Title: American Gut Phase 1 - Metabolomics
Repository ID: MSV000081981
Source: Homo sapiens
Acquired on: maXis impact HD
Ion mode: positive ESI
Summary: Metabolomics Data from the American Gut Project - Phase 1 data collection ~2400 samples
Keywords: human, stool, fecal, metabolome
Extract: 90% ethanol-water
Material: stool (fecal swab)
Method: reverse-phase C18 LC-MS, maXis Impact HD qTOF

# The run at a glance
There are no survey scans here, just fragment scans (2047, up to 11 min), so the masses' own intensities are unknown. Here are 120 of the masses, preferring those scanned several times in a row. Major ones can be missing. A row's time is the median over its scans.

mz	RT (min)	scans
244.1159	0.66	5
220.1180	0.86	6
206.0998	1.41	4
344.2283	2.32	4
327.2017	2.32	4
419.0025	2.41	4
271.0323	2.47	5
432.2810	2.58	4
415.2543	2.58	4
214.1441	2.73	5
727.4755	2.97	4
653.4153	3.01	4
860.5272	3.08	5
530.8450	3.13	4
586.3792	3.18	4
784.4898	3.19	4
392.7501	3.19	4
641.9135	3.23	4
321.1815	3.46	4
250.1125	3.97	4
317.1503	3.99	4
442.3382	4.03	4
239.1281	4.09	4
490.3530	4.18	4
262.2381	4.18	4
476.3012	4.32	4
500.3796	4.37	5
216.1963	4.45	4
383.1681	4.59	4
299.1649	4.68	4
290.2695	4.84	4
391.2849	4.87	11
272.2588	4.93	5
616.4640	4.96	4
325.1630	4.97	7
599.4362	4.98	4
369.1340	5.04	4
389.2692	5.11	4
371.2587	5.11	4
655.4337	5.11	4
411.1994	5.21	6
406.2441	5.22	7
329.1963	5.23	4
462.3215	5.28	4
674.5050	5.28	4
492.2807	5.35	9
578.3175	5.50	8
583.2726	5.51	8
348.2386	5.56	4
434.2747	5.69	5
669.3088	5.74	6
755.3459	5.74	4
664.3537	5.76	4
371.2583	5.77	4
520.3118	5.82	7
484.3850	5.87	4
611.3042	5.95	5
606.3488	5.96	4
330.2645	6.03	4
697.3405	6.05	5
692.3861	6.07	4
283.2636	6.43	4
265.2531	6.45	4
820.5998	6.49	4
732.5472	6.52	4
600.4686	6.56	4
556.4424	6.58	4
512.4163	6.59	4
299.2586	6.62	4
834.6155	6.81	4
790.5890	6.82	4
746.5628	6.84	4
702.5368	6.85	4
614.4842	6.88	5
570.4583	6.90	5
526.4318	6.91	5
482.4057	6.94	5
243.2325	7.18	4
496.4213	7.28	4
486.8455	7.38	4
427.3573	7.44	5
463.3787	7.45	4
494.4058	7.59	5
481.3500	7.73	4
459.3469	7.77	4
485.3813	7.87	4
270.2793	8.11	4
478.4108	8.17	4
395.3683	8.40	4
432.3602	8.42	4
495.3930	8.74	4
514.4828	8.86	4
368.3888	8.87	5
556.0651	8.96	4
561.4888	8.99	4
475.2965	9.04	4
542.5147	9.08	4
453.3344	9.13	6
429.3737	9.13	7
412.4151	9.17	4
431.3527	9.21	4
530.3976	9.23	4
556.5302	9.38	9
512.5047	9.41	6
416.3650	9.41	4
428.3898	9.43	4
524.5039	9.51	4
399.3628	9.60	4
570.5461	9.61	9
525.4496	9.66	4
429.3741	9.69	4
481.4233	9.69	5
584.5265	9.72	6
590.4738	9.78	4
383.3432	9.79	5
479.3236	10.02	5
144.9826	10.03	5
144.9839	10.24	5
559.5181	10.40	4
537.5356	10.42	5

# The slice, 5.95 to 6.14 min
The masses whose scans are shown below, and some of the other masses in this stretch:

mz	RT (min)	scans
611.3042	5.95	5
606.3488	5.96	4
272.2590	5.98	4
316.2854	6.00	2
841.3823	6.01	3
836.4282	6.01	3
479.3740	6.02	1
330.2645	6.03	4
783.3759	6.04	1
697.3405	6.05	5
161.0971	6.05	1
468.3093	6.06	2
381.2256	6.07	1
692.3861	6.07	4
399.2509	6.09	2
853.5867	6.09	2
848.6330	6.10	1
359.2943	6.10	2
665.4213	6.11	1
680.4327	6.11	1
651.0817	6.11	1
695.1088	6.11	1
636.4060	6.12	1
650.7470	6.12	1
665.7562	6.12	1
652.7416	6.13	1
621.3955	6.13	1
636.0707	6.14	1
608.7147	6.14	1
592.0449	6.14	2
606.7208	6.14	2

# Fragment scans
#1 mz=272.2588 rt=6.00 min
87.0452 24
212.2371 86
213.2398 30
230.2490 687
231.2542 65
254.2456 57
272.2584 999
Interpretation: The ion is C16H34NO2+. A better scan would help confirm this.

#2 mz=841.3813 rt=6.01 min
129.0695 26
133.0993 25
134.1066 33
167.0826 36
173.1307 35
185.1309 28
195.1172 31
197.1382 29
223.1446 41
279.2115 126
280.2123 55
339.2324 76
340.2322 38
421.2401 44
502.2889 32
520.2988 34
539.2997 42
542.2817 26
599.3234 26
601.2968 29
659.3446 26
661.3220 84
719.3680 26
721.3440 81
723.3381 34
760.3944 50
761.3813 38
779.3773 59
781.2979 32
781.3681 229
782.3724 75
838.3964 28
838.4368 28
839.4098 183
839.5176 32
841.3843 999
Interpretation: Ion formula probably C39H62NaO18+. Another ion of the same compound would help confirm this.
Annotated peaks: m/z 129.0695 C10H9+ | m/z 195.1172 C15H15+ | m/z 279.2115 C21H27+ | m/z 339.2324 C23H31O2+ | m/z 542.2817 C29H43NaO8+• | m/z 601.2968 C31H46NaO10+ | m/z 721.3440 C37H53O14+ | m/z 779.3773 C38H60NaO15+ (loss of CH2O3) | m/z 841.3843 C39H62NaO18+ precursor

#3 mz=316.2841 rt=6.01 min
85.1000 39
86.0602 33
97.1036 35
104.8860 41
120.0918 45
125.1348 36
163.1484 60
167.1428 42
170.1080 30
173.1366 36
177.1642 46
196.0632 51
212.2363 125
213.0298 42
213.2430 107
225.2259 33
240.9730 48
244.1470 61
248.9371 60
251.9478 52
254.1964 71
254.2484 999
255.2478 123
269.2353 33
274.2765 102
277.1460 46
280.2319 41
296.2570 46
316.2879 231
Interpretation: Ion formula probably C18H38NO3+.
Annotated peaks: m/z 163.1484 C12H19+ | m/z 167.1428 C11H19O+ | m/z 212.2363 C14H30N+ | m/z 254.2484 C16H32NO+ (loss of C2H6O2)
Possible structures for C18H37NO3 [M+H]+ (probability): N-[2-(2-hydroxyethoxy)ethyl]tetradecanamide, CCCCCCCCCCCCCC(=O)NCCOCCO, p=20% | none of these, p=80%

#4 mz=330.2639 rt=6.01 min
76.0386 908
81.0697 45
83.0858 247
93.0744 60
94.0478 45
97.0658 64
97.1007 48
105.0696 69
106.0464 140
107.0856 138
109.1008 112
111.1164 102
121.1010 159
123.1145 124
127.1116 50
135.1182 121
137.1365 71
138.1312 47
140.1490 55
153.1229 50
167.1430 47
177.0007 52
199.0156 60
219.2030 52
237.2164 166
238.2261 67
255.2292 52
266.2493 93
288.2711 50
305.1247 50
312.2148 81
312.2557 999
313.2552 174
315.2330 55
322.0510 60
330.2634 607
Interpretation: The ion is C18H36NO4+. A better scan would help confirm this.

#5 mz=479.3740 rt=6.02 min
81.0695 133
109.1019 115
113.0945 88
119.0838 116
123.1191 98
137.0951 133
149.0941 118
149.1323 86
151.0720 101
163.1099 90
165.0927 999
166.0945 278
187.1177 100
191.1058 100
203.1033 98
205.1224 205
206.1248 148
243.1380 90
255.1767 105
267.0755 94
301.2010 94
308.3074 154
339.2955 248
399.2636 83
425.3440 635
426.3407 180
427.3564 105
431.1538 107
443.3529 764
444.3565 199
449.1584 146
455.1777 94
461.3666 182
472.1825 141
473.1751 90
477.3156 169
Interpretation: The ion is C29H51O5+.

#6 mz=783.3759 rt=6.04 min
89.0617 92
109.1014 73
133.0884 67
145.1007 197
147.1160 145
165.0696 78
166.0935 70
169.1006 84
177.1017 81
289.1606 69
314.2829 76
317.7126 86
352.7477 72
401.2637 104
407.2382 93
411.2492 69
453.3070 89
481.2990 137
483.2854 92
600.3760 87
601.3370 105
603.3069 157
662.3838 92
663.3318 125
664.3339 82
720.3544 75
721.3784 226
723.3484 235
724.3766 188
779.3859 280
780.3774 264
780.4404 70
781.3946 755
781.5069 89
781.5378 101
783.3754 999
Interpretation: Low-mass fragments fit 169.1006 C13H13+, 147.1160 C11H15+, 145.1007 C11H13+, 109.1014 C8H13+. No formula scored well. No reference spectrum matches.

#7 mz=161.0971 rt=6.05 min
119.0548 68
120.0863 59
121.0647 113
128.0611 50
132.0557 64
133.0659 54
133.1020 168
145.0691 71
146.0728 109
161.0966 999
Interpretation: The ion is C11H13O+. A better scan would help confirm this.

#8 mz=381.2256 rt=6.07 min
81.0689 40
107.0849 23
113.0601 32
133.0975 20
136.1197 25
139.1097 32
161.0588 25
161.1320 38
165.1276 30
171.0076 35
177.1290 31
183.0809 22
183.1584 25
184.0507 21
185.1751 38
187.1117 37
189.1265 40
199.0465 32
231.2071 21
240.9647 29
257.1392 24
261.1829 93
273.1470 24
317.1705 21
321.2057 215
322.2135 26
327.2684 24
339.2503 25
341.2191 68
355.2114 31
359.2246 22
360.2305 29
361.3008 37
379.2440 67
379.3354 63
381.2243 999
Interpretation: Ion formula probably C19H34NaO6+. A better scan would help confirm this.
Annotated peaks: m/z 81.0689 C6H9+ | m/z 107.0849 C8H11+ | m/z 113.0601 C6H9O2+ | m/z 139.1097 C7H16NaO+ | m/z 161.0588 C10H9O2+ | m/z 161.1320 C12H17+ | m/z 165.1276 C11H17O+ | m/z 183.0809 C13H11O+ | m/z 187.1117 C13H15O+ | m/z 189.1265 C13H17O+ | m/z 257.1392 C13H21O5+ | m/z 321.2057 C19H29O4+ | m/z 322.2135 C19H30O4+• | m/z 381.2243 C19H34NaO6+ precursor

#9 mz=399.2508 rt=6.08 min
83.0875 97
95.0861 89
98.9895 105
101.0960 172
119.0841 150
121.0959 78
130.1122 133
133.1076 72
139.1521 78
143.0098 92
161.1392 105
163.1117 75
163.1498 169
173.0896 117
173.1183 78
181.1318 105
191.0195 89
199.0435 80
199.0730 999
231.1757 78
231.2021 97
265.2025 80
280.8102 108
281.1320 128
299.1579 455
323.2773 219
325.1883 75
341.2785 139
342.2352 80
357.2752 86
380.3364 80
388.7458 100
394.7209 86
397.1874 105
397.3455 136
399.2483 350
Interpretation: Tentatively Tri(butoxyethyl)phosphate, CCCCOCCOP(=O)(OCCOCCCC)OCCOCCCC (C18H39O7P, [M+H]+).

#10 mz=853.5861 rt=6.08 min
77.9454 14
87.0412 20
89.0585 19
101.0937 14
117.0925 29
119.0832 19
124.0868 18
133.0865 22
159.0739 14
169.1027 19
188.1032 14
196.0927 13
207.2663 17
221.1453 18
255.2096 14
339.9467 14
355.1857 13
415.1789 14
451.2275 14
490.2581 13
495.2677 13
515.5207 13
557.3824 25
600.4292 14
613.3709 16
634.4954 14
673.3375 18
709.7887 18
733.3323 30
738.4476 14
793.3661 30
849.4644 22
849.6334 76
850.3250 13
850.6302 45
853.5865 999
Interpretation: Ion formula probably C42H86NaO15+. Another ion of the same compound would help confirm this.

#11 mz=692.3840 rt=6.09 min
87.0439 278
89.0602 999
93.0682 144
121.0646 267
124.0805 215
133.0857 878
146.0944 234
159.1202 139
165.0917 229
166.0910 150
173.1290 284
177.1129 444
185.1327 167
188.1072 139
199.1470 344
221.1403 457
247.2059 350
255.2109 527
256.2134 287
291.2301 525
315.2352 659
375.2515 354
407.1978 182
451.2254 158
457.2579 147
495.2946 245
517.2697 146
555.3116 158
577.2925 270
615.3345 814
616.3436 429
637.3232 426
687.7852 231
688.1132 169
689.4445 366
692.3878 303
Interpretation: Ion formula probably C33H58NO14+.
Annotated peaks: m/z 87.0439 C4H7O2+ | m/z 89.0602 C4H9O2+ | m/z 121.0646 C8H9O+ | m/z 165.0917 C10H13O2+ | m/z 185.1327 C14H17+ | m/z 188.1072 C12H14NO+ | m/z 199.1470 C15H19+ | m/z 221.1403 C13H19NO2+• | m/z 247.2059 C17H27O+ | m/z 255.2109 C19H27+ | m/z 291.2301 C19H31O2+ | m/z 375.2515 C23H35O4+ | m/z 495.2946 C27H43O8+ | m/z 615.3345 C31H51O12+ (loss of C2H7NO2) | m/z 616.3436 C31H52O12+• | m/z 692.3878 C33H58NO14+ precursor

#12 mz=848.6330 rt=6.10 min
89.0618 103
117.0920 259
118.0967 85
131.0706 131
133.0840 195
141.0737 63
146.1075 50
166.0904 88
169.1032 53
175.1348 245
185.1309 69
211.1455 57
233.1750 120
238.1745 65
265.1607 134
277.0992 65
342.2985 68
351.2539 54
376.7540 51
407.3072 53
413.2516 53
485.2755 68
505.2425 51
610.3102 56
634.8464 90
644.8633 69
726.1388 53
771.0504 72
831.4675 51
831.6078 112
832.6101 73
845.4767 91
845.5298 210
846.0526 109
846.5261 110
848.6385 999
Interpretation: Mass differences fit NH3 to 831.6078. Low-mass fragments fit 131.0706 C6H11O3+. No formula scored well. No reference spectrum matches.

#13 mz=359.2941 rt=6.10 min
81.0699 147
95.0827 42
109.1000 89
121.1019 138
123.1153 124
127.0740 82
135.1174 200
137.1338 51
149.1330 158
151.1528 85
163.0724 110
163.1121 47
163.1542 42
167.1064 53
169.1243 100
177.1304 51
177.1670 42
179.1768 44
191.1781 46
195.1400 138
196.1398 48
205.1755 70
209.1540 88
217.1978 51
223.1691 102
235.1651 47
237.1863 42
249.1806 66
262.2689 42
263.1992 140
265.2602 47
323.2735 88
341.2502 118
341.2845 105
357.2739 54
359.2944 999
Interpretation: The ion is C24H39O2+.

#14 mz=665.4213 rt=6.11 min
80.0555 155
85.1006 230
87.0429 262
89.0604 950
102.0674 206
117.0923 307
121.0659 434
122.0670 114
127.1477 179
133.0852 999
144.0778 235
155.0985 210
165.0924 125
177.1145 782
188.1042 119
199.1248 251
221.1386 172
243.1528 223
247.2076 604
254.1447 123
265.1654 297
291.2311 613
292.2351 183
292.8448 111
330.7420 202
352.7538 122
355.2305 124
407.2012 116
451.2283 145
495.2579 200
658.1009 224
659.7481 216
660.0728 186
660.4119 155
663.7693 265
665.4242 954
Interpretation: Low-mass fragments fit 127.1477 C9H19+, 89.0604 C4H9O2+, 87.0429 C4H7O2+, 85.1006 C6H13+. Commonly read as 89.0604 (polyethylene glycol unit), though other structures fit. No formula scored well. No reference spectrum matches.

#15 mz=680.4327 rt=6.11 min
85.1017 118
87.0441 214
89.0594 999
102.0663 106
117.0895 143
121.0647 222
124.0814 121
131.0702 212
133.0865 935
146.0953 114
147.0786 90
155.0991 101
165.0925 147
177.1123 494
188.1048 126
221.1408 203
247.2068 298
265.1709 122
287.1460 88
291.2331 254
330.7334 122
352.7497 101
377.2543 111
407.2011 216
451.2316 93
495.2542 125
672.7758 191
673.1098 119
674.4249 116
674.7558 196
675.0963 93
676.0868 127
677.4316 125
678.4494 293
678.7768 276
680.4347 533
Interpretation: Low-mass fragments fit 146.0953 C10H12N+, 89.0594 C4H9O2+, 87.0441 C4H7O2+, 85.1017 C6H13+. Commonly read as 89.0594 (polyethylene glycol unit), though other structures fit. No formula scored well. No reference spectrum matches.

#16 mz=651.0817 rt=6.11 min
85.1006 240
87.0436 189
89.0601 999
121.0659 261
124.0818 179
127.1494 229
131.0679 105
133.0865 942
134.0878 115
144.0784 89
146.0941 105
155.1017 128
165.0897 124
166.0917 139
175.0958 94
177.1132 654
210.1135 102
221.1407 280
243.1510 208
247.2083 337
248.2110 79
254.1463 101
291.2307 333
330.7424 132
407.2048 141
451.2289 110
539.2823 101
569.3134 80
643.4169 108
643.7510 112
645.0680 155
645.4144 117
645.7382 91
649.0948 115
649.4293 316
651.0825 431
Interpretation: Low-mass fragments fit 89.0601 C4H9O2+, 87.0436 C4H7O2+, 85.1006 C6H13+. Commonly read as 89.0601 (polyethylene glycol unit), though other structures fit. No formula scored well. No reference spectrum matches.

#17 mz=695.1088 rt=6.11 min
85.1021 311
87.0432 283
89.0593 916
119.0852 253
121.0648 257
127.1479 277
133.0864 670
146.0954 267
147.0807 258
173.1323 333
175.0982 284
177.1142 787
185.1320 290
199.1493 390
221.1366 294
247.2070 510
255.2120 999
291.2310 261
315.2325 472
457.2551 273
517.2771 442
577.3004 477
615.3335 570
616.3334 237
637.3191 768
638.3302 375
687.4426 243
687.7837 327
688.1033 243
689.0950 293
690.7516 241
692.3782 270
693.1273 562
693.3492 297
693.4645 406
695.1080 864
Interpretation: Low-mass fragments fit 173.1323 C13H17+, 146.0954 C10H12N+, 127.1479 C9H19+, 121.0648 C8H9O+, 119.0852 C9H11+, 89.0593 C4H9O2+, 87.0432 C4H7O2+. Commonly read as 89.0593 (polyethylene glycol unit), though other structures fit. No formula scored well. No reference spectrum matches.

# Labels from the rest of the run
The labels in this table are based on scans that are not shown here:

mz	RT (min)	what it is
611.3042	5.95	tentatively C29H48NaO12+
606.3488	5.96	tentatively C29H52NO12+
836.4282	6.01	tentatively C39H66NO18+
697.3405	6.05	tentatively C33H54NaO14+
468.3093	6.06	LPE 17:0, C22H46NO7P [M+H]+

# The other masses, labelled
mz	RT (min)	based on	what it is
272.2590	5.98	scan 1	probably C16H34NO2+
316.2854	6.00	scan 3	tentatively C18H38NO3+
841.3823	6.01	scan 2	tentatively C39H62NaO18+
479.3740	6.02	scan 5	probably C29H51O5+
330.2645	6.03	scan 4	probably C18H36NO4+
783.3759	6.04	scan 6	unknown
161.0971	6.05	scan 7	probably C11H13O+
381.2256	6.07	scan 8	tentatively C19H34NaO6+
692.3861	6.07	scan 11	tentatively C33H58NO14+
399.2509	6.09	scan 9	tentatively Tri(butoxyethyl)phosphate, C18H39O7P [M+H]+, usually a lab contaminant
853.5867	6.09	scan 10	tentatively C42H86NaO15+
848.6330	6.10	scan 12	unknown
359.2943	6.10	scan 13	probably C24H39O2+
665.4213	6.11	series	likely an ethoxylated polymer, one of a series with steps of C2H4O
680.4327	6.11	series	likely an ethoxylated polymer, one of a series with steps of C2H4O
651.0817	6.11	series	likely an ethoxylated polymer, one of a series with steps of C2H4O
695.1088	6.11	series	likely an ethoxylated polymer, one of a series with steps of C2H4O
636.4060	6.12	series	likely an ethoxylated polymer, one of a series with steps of C2H4O
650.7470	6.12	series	likely an ethoxylated polymer, one of a series with steps of C2H4O
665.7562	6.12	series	likely an ethoxylated polymer, one of a series with steps of C2H4O
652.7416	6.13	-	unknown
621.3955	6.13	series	likely an ethoxylated polymer, one of a series with steps of C2H4O
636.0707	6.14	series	likely an ethoxylated polymer, one of a series with steps of C2H4O
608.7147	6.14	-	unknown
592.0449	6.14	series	likely an ethoxylated polymer, one of a series with steps of C2H4O
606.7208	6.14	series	likely an ethoxylated polymer, one of a series with steps of C2H4O